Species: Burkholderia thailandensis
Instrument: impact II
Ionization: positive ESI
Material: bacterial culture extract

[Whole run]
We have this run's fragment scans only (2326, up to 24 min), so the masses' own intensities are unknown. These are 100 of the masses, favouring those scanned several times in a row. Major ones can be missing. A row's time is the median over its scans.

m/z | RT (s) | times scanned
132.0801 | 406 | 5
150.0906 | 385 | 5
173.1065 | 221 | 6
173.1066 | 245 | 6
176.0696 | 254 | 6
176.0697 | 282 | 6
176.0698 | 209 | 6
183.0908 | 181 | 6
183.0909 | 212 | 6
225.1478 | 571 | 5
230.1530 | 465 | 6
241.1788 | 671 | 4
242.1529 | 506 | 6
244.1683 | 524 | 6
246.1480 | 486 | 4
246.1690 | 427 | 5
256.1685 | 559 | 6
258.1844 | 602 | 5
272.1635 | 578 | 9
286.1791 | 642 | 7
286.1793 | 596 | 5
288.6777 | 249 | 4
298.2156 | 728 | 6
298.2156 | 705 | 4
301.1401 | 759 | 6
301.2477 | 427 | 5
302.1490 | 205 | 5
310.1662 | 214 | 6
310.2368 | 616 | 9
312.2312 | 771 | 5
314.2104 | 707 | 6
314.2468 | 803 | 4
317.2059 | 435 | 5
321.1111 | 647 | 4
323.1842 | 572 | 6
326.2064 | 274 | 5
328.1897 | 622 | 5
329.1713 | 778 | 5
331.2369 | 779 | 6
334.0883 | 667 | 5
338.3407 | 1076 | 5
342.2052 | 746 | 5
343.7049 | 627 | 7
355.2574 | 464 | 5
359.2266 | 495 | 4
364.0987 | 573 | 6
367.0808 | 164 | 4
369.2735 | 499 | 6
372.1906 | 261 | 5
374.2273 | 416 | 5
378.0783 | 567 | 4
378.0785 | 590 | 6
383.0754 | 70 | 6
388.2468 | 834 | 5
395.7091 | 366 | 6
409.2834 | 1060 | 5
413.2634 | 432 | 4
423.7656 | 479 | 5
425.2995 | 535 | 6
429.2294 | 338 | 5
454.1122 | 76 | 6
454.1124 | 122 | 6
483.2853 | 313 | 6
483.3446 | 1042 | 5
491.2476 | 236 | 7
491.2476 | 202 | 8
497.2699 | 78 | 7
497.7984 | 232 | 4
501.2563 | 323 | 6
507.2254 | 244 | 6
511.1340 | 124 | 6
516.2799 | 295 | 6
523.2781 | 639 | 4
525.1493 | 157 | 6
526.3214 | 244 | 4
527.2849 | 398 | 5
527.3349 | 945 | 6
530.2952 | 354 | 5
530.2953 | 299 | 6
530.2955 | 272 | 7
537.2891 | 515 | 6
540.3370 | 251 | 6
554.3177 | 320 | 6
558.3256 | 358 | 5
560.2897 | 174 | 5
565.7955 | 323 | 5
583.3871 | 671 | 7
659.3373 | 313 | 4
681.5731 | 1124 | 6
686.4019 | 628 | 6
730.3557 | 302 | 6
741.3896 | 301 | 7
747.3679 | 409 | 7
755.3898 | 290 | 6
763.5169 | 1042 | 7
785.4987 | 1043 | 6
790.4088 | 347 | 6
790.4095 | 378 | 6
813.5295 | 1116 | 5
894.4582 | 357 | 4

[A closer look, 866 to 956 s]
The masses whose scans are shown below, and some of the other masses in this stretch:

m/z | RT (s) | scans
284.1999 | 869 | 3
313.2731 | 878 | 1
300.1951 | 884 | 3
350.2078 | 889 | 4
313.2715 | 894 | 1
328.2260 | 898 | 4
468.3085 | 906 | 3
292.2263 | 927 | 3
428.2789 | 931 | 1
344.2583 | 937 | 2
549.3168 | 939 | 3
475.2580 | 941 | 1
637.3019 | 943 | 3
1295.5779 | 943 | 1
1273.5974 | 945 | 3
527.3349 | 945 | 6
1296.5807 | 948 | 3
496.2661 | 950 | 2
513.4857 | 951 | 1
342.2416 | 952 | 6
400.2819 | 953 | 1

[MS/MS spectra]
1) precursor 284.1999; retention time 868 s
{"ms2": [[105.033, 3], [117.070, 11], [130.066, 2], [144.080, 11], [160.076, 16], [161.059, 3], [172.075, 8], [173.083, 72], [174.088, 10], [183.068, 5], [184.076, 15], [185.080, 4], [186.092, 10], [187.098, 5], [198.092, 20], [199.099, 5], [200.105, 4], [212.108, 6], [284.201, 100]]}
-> [M+H]+ of C19H25NO; best candidate, uncertain: 3-methyl-2-[(E)-non-2-enyl]-1H-quinolin-4-one, CCCCCCC=CCc1[nH]c2ccccc2c(=O)c1C. Class: Quinolines and derivatives.
Assigned peaks: 105.033 C7H5O+ | 117.070 C9H9+ | 144.080 C10H10N+ | 160.076 C10H10NO+ | 172.075 C11H10NO+ | 173.083 C11H11NO+• | 184.076 C12H10NO+ | 186.092 C12H12NO+ loss of C7H14 | 198.092 C13H12NO+ loss of C6H14 | 212.108 C14H14NO+ loss of C5H12 | 284.201 precursor
Structure candidates for C19H25NO [M+H]+, most likely first: 3-methyl-2-[(E)-non-2-enyl]-1H-quinolin-4-one, CCCCCCC=CCc1[nH]c2ccccc2c(=O)c1C: 0.61 | 2-methyl-3-[(Z)-non-2-enyl]-1H-quinolin-4-one, CCCCCCC=CCc1c(C)[nH]c2ccccc2c1=O: 0.06 | something else: 0.33

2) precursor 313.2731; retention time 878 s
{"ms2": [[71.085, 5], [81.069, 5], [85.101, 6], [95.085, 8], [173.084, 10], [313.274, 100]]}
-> Tentative composition C19H37O3+.
Assigned peaks: 71.085 C5H11+ | 81.069 C6H9+ | 85.101 C6H13+ | 95.085 C7H11+ | 313.274 precursor

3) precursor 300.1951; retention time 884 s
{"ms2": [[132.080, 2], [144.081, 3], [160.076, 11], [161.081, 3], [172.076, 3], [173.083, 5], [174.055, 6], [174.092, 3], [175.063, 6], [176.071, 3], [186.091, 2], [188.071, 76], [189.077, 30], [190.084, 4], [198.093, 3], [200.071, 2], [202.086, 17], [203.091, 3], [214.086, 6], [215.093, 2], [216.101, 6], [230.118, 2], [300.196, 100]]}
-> Likely formula C19H25NO2 ([M+H]+, ion C19H26NO2+). Class: Quinolines and derivatives.
Assigned peaks: 144.081 C10H10N+ | 160.076 C10H10NO+ | 174.055 C10H8NO2+ | 174.092 C11H12NO+ | 188.071 C11H10NO2+ | 189.077 C11H11NO2+• | 202.086 C12H12NO2+ loss of C7H14 | 214.086 C13H12NO2+ loss of C6H14 | 216.101 C13H14NO2+ loss of C6H12 | 300.196 precursor

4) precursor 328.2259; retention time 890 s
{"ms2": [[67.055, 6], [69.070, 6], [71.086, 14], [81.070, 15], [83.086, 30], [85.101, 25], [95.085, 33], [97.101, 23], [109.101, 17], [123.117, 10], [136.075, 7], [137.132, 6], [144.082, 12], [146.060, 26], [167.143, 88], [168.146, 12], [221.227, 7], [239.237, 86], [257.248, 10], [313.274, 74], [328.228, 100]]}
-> Fragments with one fitting formula: 167.143 C11H19O+, 137.132 C10H17+, 136.075 C8H10NO+, 123.117 C9H15+, 109.101 C8H13+, 97.101 C7H13+, 95.085 C7H11+, 85.101 C6H13+, 83.086 C6H11+, 81.070 C6H9+, 71.086 C5H11+, 69.070 C5H9+, 67.055 C5H7+.

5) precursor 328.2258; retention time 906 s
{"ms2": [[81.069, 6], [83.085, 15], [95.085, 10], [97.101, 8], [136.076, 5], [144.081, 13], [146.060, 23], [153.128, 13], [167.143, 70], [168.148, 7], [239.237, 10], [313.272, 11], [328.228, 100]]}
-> Level 4: C21H29NO2 | [M+H]+.
Assigned peaks: 81.069 C6H9+ | 83.085 C6H11+ | 95.085 C7H11+ | 97.101 C7H13+ | 136.076 C8H10NO+ | 144.081 C10H10N+ | 146.060 C9H8NO+ | 153.128 C10H17O+ | 167.143 C11H19O+ | 328.228 precursor

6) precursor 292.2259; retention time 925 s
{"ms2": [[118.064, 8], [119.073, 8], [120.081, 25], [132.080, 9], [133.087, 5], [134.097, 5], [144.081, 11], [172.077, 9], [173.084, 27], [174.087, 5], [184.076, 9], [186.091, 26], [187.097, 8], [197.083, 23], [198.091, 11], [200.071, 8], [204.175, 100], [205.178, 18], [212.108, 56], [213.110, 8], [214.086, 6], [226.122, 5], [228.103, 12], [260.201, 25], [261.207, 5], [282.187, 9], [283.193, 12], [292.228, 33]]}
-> Likely formula C18H29NO2 ([M+H]+, ion C18H30NO2+).

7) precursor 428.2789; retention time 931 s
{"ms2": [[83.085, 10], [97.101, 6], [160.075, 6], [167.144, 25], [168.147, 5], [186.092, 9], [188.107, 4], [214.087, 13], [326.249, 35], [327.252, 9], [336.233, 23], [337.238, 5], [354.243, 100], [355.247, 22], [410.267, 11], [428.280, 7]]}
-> Fragments with one fitting formula: 160.075 C10H10NO+, 97.101 C7H13+, 83.085 C6H11+.

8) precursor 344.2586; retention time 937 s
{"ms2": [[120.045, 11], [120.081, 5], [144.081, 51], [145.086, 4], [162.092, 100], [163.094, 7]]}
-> Likely formula C22H33NO2 ([M+H]+, ion C22H34NO2+).
Assigned peaks: 120.045 C7H6NO+ | 120.081 C8H10N+ | 144.081 C10H10N+ | 162.092 C10H12NO+

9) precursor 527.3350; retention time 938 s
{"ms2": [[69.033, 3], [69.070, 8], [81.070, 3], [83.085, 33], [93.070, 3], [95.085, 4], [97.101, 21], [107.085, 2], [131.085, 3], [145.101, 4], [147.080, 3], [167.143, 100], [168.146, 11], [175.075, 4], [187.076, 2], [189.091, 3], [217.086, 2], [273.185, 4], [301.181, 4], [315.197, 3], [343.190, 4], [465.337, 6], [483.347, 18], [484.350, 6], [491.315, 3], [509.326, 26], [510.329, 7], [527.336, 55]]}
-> The ion is C32H47O6+.
Assigned peaks: 69.070 C5H9+ | 83.085 C6H11+ | 95.085 C7H11+ | 97.101 C7H13+ | 145.101 C11H13+ | 167.143 C11H19O+ | 175.075 C11H11O2+ | 343.190 C21H27O4+ | 465.337 C31H45O3+ loss of CH2O3 | 483.347 C31H47O4+ loss of CO2 | 509.326 C32H45O5+ loss of H2O | 527.336 precursor

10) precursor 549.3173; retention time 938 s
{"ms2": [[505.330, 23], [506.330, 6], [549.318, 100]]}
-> Likely formula C32H46O6 ([M+Na]+, ion C32H46NaO6+).

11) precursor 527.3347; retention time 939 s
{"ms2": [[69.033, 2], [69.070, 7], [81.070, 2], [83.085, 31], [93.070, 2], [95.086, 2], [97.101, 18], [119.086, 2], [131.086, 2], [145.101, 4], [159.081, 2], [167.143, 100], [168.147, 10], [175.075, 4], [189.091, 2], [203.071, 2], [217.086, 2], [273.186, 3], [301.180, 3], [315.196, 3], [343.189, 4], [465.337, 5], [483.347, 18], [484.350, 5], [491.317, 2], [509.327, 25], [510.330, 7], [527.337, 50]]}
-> The ion is C32H47O6+.
Assigned peaks: 69.070 C5H9+ | 83.085 C6H11+ | 97.101 C7H13+ | 145.101 C11H13+ | 167.143 C11H19O+ | 175.075 C11H11O2+ | 465.337 C31H45O3+ loss of CH2O3 | 483.347 C31H47O4+ loss of CO2 | 509.327 C32H45O5+ loss of H2O | 527.337 precursor

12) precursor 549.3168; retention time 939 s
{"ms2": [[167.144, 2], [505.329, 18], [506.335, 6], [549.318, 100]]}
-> Likely formula C32H46O6 ([M+Na]+, ion C32H46NaO6+).
Assigned peaks: 167.144 C11H19O+ | 505.329 C31H46NaO4+ loss of CO2 | 549.318 precursor

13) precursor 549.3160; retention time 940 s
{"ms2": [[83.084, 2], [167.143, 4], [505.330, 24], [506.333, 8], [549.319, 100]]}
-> Likely formula C32H46O6 ([M+Na]+, ion C32H46NaO6+).
Assigned peaks: 167.143 C11H19O+ | 505.330 C31H46NaO4+ loss of CO2 | 549.319 precursor

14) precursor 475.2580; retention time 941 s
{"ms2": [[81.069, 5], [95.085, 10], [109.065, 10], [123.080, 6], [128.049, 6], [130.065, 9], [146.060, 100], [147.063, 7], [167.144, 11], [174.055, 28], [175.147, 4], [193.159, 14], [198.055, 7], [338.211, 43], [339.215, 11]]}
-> Fragments with one fitting formula: 130.065 C9H8N+, 128.049 C9H6N+, 123.080 C8H11O+, 109.065 C7H9O+, 95.085 C7H11+, 81.069 C6H9+.

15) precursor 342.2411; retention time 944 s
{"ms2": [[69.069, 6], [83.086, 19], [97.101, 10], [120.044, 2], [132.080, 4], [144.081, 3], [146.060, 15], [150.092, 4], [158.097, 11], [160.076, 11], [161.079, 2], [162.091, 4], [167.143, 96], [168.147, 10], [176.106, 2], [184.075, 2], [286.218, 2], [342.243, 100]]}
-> Likely formula C22H31NO2 ([M+H]+, ion C22H32NO2+).
Assigned peaks: 69.069 C5H9+ | 83.086 C6H11+ | 97.101 C7H13+ | 132.080 C9H10N+ | 146.060 C9H8NO+ | 150.092 C9H12NO+ | 158.097 C11H12N+ | 160.076 C10H10NO+ | 162.091 C10H12NO+ | 167.143 C11H19O+ | 342.243 precursor

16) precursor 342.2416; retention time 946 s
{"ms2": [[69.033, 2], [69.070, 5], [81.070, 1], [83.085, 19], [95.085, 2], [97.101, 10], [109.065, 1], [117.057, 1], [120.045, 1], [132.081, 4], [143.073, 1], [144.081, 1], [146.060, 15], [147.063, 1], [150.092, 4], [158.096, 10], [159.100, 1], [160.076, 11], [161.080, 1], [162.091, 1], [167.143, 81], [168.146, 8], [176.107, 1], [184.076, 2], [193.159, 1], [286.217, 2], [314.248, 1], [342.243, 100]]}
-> The ion is C22H32NO2+.
Assigned peaks: 69.070 C5H9+ | 83.085 C6H11+ | 97.101 C7H13+ | 132.081 C9H10N+ | 146.060 C9H8NO+ | 150.092 C9H12NO+ | 158.096 C11H12N+ | 160.076 C10H10NO+ | 167.143 C11H19O+ | 342.243 precursor

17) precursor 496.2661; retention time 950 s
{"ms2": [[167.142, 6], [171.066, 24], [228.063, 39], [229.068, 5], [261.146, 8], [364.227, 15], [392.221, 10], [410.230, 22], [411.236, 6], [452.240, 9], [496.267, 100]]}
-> Likely formula C27H39NO6 ([M+Na]+, ion C27H39NNaO6+).
Assigned peaks: 167.142 C11H19O+ | 171.066 C8H11O4+ | 228.063 C11H11NNaO3+ | 261.146 C14H22NaO3+ | 364.227 C24H30NO2+ | 410.230 C23H33NNaO4+ loss of C4H6O2 | 452.240 C25H35NNaO5+ loss of C2H4O | 496.267 precursor

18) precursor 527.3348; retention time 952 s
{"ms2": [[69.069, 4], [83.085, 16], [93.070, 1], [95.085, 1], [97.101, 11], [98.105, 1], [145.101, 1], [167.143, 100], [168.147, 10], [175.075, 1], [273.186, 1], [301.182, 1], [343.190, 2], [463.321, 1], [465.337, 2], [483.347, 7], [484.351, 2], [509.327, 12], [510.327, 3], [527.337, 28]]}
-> The ion is C32H47O6+.
Assigned peaks: 83.085 C6H11+ | 97.101 C7H13+ | 167.143 C11H19O+ | 483.347 C31H47O4+ loss of CO2 | 509.327 C32H45O5+ loss of H2O | 527.337 precursor

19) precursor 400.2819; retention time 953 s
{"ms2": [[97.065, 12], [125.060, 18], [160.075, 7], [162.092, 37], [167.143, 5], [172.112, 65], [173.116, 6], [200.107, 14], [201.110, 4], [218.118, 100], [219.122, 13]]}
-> Fragments with one fitting formula: 172.112 C12H14N+, 125.060 C7H9O2+, 97.065 C6H9O+. Tentative formulas, best first: C25H38NO3+ 0.50.

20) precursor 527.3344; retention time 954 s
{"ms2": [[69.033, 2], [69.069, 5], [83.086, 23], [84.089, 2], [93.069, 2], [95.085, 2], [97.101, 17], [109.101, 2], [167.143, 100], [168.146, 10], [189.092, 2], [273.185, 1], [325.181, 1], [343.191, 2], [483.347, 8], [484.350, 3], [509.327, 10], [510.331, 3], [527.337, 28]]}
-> The ion is C32H47O6+.
Assigned peaks: 69.069 C5H9+ | 83.086 C6H11+ | 97.101 C7H13+ | 167.143 C11H19O+ | 483.347 C31H47O4+ loss of CO2 | 509.327 C32H45O5+ loss of H2O | 527.337 precursor

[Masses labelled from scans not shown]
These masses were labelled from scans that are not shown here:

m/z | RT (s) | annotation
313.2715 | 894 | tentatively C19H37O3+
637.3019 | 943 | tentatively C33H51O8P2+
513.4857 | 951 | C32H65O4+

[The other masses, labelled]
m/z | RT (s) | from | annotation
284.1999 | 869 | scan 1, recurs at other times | tentatively 3-methyl-2-[(E)-non-2-enyl]-1H-quinolin-4-one, C19H25NO [M+H]+ (perhaps background, or a peak's tail)
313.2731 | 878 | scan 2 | tentatively C19H37O3+
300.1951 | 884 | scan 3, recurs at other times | probably C19H25NO2 [M+H]+ (perhaps background, or a peak's tail)
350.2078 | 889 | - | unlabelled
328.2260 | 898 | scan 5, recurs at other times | probably C21H29NO2 [M+H]+ (perhaps background, or a peak's tail)
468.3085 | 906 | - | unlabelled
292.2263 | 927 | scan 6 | probably C18H29NO2 [M+H]+
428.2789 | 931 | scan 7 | unlabelled
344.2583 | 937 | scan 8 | probably C22H33NO2 [M+H]+
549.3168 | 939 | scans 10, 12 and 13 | probably C32H46O6 [M+Na]+
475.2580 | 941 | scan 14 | unlabelled
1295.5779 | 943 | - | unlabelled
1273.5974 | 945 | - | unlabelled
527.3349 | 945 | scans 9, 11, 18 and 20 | C32H47O6+
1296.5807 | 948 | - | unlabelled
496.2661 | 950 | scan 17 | probably C27H39NO6 [M+Na]+
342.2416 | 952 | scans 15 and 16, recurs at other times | probably C22H31NO2 [M+H]+ (perhaps background, or a peak's tail)
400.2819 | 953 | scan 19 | unlabelled